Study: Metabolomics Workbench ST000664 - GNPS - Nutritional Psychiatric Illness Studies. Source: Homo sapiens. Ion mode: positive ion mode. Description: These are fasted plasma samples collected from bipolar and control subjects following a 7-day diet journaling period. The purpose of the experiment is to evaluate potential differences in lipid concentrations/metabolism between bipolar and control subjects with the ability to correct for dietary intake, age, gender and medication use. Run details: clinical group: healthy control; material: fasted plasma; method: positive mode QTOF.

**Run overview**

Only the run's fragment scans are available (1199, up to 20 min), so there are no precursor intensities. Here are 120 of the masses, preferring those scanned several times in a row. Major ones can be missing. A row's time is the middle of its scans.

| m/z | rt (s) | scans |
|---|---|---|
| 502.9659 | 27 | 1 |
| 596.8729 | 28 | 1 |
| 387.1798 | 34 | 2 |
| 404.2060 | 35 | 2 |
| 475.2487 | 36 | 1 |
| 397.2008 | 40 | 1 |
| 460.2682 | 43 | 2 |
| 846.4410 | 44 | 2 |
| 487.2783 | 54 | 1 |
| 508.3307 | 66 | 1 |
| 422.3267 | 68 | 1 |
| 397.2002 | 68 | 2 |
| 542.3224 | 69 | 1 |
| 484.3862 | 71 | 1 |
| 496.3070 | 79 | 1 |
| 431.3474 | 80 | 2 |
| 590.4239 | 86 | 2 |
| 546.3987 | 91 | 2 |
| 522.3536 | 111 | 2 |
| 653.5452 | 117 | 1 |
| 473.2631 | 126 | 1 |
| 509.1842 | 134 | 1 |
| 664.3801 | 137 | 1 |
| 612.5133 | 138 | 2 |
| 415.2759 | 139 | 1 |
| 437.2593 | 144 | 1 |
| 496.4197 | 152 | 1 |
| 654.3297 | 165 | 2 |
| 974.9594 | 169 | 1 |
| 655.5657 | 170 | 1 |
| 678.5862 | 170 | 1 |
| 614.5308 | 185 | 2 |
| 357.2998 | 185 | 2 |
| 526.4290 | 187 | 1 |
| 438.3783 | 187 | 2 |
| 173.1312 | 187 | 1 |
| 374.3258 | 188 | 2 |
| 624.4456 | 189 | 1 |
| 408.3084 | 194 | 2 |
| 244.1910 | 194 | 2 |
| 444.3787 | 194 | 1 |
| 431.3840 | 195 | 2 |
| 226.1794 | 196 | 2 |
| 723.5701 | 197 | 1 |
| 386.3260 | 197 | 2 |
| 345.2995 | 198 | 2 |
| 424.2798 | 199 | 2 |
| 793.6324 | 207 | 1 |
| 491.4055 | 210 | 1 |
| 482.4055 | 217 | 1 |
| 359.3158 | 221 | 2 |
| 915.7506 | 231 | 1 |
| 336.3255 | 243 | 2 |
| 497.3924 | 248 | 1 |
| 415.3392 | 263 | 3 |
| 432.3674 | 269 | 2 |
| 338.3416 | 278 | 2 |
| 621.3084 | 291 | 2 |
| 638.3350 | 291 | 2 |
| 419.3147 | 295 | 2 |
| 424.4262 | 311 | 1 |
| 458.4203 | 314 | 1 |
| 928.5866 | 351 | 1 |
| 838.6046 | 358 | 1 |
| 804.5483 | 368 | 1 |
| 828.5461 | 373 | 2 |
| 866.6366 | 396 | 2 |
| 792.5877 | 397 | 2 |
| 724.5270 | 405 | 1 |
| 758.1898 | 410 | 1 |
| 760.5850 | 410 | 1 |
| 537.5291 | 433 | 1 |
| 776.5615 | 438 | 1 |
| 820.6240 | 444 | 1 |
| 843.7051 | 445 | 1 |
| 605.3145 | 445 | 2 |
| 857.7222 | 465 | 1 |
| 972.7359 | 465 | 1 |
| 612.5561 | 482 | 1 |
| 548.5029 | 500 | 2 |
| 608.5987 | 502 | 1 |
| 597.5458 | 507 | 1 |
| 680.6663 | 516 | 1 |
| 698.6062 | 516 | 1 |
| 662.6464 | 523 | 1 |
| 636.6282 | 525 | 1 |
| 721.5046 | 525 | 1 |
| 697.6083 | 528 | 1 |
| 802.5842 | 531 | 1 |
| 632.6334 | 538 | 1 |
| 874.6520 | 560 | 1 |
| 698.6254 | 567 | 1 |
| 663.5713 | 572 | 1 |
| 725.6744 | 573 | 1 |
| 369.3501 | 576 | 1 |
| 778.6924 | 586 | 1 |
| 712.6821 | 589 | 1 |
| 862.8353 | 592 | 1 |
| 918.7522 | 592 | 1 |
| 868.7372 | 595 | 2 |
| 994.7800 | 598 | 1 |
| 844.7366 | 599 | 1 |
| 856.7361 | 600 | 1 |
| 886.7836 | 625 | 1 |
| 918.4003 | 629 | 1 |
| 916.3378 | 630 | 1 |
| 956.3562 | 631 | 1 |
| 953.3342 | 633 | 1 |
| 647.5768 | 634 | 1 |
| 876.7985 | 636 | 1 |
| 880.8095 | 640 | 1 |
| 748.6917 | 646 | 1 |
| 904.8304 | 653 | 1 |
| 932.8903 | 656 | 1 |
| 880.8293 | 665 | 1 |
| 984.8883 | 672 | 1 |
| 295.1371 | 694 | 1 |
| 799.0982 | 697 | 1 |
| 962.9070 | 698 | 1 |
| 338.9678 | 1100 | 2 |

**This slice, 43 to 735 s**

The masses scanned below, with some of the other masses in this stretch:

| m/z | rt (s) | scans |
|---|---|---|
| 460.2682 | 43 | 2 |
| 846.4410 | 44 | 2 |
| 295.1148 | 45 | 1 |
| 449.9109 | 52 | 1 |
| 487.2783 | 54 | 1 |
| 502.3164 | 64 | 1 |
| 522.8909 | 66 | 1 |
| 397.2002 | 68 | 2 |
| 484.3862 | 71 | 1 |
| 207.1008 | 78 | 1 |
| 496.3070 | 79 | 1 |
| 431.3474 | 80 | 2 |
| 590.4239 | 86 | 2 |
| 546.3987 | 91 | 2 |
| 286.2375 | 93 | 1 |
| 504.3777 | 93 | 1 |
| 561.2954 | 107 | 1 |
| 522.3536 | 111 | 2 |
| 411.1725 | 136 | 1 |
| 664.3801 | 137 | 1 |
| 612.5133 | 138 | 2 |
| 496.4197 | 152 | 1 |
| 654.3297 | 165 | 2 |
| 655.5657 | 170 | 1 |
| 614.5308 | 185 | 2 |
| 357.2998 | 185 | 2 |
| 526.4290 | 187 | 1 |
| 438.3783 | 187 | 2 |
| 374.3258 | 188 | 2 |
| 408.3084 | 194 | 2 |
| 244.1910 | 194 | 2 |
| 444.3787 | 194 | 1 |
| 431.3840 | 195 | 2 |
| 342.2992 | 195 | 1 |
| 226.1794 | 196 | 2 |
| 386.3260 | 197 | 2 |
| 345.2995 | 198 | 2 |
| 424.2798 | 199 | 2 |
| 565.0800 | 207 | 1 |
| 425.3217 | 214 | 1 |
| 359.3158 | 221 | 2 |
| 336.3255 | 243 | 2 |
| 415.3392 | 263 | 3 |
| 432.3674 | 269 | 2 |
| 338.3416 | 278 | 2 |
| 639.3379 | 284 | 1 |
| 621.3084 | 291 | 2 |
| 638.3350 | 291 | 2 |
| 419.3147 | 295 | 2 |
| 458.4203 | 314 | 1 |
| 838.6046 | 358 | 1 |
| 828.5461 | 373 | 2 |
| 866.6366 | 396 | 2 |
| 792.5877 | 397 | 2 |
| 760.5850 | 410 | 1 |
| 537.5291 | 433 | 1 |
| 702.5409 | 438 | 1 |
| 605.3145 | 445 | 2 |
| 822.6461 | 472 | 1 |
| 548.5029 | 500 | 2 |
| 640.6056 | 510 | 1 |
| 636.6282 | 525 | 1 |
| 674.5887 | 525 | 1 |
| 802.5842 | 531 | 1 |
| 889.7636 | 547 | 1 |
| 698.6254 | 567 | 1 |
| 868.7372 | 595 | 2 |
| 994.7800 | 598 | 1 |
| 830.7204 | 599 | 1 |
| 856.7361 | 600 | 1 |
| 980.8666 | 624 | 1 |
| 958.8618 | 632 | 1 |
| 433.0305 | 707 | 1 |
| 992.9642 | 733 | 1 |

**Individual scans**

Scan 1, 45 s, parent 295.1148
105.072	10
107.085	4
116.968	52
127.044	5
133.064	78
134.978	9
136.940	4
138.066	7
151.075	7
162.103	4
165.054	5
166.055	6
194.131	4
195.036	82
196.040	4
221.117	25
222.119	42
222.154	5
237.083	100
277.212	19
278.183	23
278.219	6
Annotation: Losses from the precursor: C2H2O3 to 221.117, C6H10O5 to 133.064. No formula scored well. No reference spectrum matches.

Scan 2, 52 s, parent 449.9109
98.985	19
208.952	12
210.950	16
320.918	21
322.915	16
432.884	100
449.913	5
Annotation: Reads as inorganic or metal-containing ion. Estimated probability 0.80.

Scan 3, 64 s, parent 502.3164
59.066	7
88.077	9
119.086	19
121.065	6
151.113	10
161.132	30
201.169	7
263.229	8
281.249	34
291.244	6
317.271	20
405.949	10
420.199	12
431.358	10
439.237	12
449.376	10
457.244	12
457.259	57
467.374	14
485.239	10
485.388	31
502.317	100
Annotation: Losses from the precursor: C2H7N to 457.259. Small ions: 119.086 C9H11+. No formula scored well. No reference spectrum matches.

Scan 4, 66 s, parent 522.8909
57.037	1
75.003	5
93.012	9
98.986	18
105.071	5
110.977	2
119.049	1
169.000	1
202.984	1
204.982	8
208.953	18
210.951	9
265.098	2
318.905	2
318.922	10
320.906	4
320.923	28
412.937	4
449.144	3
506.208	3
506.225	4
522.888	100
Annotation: Reads as inorganic or metal-containing ion. Estimated probability 0.80.

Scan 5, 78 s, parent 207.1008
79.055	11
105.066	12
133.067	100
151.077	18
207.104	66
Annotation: Small ions: 151.077 C9H11O2+, 79.055 C6H7+. No formula scored well. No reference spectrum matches.

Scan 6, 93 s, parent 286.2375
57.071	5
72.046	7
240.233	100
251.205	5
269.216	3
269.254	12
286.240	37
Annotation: C16H32NO3+; most likely C16H31NO3 as [M+H]+. No structure assigned. Estimated probability 0.90.
Possible structures for C16H31NO3 [M+H]+ (probability): CCCCCCCCCCCN1CC(O)CC1C(=O)O: 0.43; 5-oxo-5-(undecylamino)pentanoic acid, CCCCCCCCCCCNC(=O)CCCC(=O)O: 0.05; 14-(dimethylamino)-14-oxotetradecanoic acid, CN(C)C(=O)CCCCCCCCCCCCC(=O)O: 0.05; other: 0.47
Peak assignments: m/z 286.240 C16H32NO3+ (precursor); m/z 240.233 C15H30NO+; m/z 57.071 C4H9+

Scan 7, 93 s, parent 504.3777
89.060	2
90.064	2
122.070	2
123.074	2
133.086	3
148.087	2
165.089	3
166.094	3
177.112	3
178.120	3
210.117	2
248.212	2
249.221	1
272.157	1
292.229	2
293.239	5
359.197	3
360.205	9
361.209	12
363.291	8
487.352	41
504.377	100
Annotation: Losses from the precursor: NH3 to 487.352. Ranked ion formulas (unconfirmed): C27H51N3NaO4+ 0.21. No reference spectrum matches.

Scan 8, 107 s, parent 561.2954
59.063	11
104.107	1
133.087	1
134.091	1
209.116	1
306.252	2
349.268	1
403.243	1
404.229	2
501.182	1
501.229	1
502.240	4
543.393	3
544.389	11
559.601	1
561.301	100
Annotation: Small ions: 133.087 C6H13O3+, 104.107 C5H14NO+. No formula scored well. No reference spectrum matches.

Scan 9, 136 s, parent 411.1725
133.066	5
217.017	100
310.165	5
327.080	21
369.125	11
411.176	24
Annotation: Ion formula probably C24H28O4P+. Some main peaks are unassigned, so the spectrum may be mixed.

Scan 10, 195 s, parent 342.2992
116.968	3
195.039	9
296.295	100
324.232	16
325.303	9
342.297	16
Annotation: The ion is C20H40NO3+. A better scan would help confirm this. Estimated probability 0.93.
Peak assignments: m/z 296.295 C19H38NO+

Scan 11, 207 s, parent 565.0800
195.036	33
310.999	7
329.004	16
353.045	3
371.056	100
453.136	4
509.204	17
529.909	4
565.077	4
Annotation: Ranked ion formulas (unconfirmed): C16H27N2O16P2+ 0.17. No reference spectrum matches.

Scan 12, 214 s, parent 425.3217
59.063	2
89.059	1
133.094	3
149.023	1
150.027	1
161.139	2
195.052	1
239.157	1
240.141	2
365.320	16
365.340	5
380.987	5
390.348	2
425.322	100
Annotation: The ion is C23H46NaO5+. This ion alone may not settle the call.

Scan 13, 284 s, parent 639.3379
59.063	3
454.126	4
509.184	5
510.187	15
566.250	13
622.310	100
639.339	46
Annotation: Ranked ion formulas (unconfirmed): C34H47N4O8+ 0.26. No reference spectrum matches.

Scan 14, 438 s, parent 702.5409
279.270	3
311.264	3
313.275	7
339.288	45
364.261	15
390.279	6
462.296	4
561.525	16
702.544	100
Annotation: The ion is C39H77NO7P+.

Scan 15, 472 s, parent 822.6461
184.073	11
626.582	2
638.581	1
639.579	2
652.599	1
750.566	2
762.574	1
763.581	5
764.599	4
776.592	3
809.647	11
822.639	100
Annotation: Ion formula probably C46H91N2NaO6P+. The selected precursor is its M+1 isotope peak.

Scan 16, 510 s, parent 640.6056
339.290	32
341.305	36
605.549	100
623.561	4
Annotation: Ion formula probably C40H80NO4+. The selected precursor is its M+2 isotope peak.

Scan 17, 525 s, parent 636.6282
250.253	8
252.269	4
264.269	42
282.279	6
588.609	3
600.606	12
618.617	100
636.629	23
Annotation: Fragments are those of a ceramide. Mass fits Cer 18:1;O2/23:0, C41H81NO3, as [M+H]+.
Peak assignments: m/z 636.629 C41H82NO3+ (precursor); m/z 618.617 C41H80NO2+; m/z 600.606 C41H78NO+; m/z 282.279 C18H36NO+; m/z 264.269 C18H34N+; m/z 252.269 C17H34N+; m/z 250.253 C17H32N+

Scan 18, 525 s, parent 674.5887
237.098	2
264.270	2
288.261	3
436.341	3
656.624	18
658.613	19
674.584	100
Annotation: Appears at about the same time as scan 17, and the two masses fit one molecule, C41H81NO3, as [M+H]+ there and [M+K]+ here. So this ion is probably C41H81KNO3+.

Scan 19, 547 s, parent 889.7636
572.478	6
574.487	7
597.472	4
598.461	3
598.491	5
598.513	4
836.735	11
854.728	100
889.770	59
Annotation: Ion formula probably C55H102NO7+. Estimated probability 0.85. Class: Glycerolipids. The selected precursor is its M+1 isotope peak.

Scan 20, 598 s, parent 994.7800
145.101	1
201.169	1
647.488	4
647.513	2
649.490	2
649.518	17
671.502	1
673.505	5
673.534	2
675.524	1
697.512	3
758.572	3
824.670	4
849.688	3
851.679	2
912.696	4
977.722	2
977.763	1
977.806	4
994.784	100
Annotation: Ion formula probably C65H104NO6+. Estimated probability 0.80. Class: Glycerolipids.
Peak assignments: m/z 994.784 C65H104NO6+ (precursor); m/z 977.763 C65H101O6+; m/z 912.696 C63H92O4+•; m/z 851.679 C57H89NO4+•; m/z 824.670 C56H88O4+•; m/z 758.572 C49H76NO5+; m/z 697.512 C46H67NO4+•; m/z 673.534 C49H69O+; m/z 673.505 C44H67NO4+•; m/z 671.502 C45H67O4+; m/z 649.518 C43H69O4+; m/z 649.490 C45H63NO2+•; m/z 647.513 C39H69NO6+•; m/z 647.488 C46H63O2+

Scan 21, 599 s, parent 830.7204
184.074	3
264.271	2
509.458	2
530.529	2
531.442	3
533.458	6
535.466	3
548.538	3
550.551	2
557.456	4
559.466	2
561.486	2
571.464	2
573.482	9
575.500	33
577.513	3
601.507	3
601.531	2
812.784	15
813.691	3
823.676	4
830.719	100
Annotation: Lipid: TG 49:4 (C52H92O6, [M+NH4]+).
Peak assignments: m/z 830.719 C52H96NO6+ (precursor); m/z 561.486 C36H65O4+; m/z 557.456 C36H61O4+; m/z 548.538 C36H70NO2+; m/z 533.458 C34H61O4+; m/z 531.442 C34H59O4+; m/z 530.529 C36H68NO+; m/z 509.458 C32H61O4+; m/z 264.271 C18H34N+

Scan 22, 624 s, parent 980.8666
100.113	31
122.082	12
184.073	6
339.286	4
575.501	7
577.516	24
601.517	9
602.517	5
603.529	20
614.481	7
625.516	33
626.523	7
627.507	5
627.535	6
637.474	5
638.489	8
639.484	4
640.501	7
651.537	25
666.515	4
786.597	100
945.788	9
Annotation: Small ions: 122.082 C4H12NO3+, 100.113 C6H14N+. No formula scored well. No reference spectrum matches.

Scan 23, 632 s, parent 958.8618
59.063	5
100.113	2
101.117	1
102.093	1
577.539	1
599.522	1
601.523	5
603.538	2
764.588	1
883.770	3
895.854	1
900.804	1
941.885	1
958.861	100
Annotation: Small ions: 102.093 C5H12NO+, 100.113 C6H14N+. No formula scored well. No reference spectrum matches.

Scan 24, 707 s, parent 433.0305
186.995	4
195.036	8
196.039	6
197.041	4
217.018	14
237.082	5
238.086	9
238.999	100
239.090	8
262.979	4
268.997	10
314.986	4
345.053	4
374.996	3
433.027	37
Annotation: Ranked ion formulas (unconfirmed): C13H15N4O9P2+ 0.10. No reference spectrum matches.

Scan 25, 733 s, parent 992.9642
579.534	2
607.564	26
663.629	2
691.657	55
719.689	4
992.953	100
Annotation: The ion is C63H126NO6+.

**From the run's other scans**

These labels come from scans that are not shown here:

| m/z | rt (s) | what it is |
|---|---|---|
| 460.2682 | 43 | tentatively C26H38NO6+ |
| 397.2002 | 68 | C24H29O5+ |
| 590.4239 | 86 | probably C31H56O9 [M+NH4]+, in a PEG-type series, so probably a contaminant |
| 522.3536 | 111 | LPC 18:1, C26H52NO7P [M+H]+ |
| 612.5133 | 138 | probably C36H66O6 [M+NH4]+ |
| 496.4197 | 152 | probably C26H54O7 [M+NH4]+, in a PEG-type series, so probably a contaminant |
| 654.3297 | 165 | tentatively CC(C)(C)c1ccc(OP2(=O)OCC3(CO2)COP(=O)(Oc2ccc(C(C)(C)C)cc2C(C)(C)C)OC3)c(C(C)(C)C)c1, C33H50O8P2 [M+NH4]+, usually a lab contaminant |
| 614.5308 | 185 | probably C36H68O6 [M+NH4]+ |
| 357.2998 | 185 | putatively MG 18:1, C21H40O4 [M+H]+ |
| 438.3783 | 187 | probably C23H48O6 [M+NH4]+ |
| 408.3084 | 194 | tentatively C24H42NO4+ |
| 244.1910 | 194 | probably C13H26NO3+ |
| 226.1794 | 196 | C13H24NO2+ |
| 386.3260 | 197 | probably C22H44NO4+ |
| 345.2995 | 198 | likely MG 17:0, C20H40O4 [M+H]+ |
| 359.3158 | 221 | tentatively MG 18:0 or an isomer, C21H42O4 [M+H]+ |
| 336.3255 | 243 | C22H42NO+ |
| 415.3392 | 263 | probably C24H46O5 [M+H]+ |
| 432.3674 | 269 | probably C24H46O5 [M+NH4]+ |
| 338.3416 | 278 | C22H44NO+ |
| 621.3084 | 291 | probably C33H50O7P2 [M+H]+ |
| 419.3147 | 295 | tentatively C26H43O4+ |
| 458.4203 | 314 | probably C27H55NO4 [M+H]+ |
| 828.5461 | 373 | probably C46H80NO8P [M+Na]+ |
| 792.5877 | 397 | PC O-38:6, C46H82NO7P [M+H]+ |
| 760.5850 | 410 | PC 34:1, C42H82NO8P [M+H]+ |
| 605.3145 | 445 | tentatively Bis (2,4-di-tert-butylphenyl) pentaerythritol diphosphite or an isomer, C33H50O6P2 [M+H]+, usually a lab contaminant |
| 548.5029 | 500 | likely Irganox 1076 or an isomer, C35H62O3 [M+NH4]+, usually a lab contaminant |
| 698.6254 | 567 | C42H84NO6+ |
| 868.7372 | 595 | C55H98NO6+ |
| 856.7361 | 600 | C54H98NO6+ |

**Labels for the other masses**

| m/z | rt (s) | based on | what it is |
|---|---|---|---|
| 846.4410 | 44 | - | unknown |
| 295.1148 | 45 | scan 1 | unknown |
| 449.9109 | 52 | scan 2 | probably an inorganic or metal-containing ion |
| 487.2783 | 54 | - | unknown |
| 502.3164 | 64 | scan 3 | unknown |
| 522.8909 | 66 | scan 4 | probably an inorganic or metal-containing ion |
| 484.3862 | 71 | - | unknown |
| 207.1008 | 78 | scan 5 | unknown |
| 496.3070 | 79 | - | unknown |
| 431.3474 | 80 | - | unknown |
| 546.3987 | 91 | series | probably an ethoxylated polymer, in a series with steps of C2H4O |
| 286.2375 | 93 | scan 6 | probably C16H31NO3 [M+H]+ |
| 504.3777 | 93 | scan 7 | unknown |
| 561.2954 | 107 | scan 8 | unknown |
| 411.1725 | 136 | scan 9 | tentatively C24H28O4P+ (the spectrum may be mixed) |
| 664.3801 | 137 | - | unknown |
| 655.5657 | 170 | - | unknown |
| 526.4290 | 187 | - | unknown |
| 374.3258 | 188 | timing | probably [M+NH4]+ of the molecule that gives 357.2998 (putatively MG 18:1) |
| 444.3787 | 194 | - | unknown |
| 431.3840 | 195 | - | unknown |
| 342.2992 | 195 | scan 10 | probably C20H40NO3+ |
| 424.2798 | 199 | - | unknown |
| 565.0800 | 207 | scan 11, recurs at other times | unknown (perhaps background, or a peak's tail) |
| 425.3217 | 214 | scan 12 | probably C23H46NaO5+ |
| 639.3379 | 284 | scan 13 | unknown |
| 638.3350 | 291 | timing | probably [M+NH4]+ of the molecule that gives 621.3084 (C33H50O7P2) |
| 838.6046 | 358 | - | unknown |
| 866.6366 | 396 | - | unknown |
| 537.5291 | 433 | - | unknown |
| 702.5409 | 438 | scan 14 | probably C39H77NO7P+ |
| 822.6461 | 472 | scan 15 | perhaps an isotope peak of C46H91N2NaO6P+ |
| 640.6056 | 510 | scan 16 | perhaps an isotope peak of C40H80NO4+ |
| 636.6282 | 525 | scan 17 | Cer 18:1;O2/23:0, C41H81NO3 [M+H]+ |
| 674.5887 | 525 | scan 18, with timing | probably [M+K]+ of the molecule that gives 636.6282 (Cer 18:1;O2/23:0) |
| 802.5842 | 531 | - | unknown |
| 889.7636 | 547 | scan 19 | perhaps an isotope peak of C55H102NO7+ |
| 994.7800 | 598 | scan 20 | tentatively C65H104NO6+ |
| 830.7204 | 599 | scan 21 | TG 49:4, C52H92O6 [M+NH4]+ |
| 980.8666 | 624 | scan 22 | unknown |
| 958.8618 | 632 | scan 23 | unknown |
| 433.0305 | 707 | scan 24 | unknown |
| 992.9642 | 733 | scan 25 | probably C63H126NO6+ |

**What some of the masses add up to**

- At 185 s, 2 masses probably come from one molecule, putatively MG 18:1 (C21H40O4): 357.2998 [M+H]+ and 374.3258 [M+NH4]+.
- At 291 s, 2 masses probably come from one molecule, C33H50O7P2: 621.3084 [M+H]+ and 638.3350 [M+NH4]+.
- At 525 s, 2 masses probably come from one molecule, Cer 18:1;O2/23:0 (C41H81NO3): 636.6282 [M+H]+ and 674.5887 [M+K]+.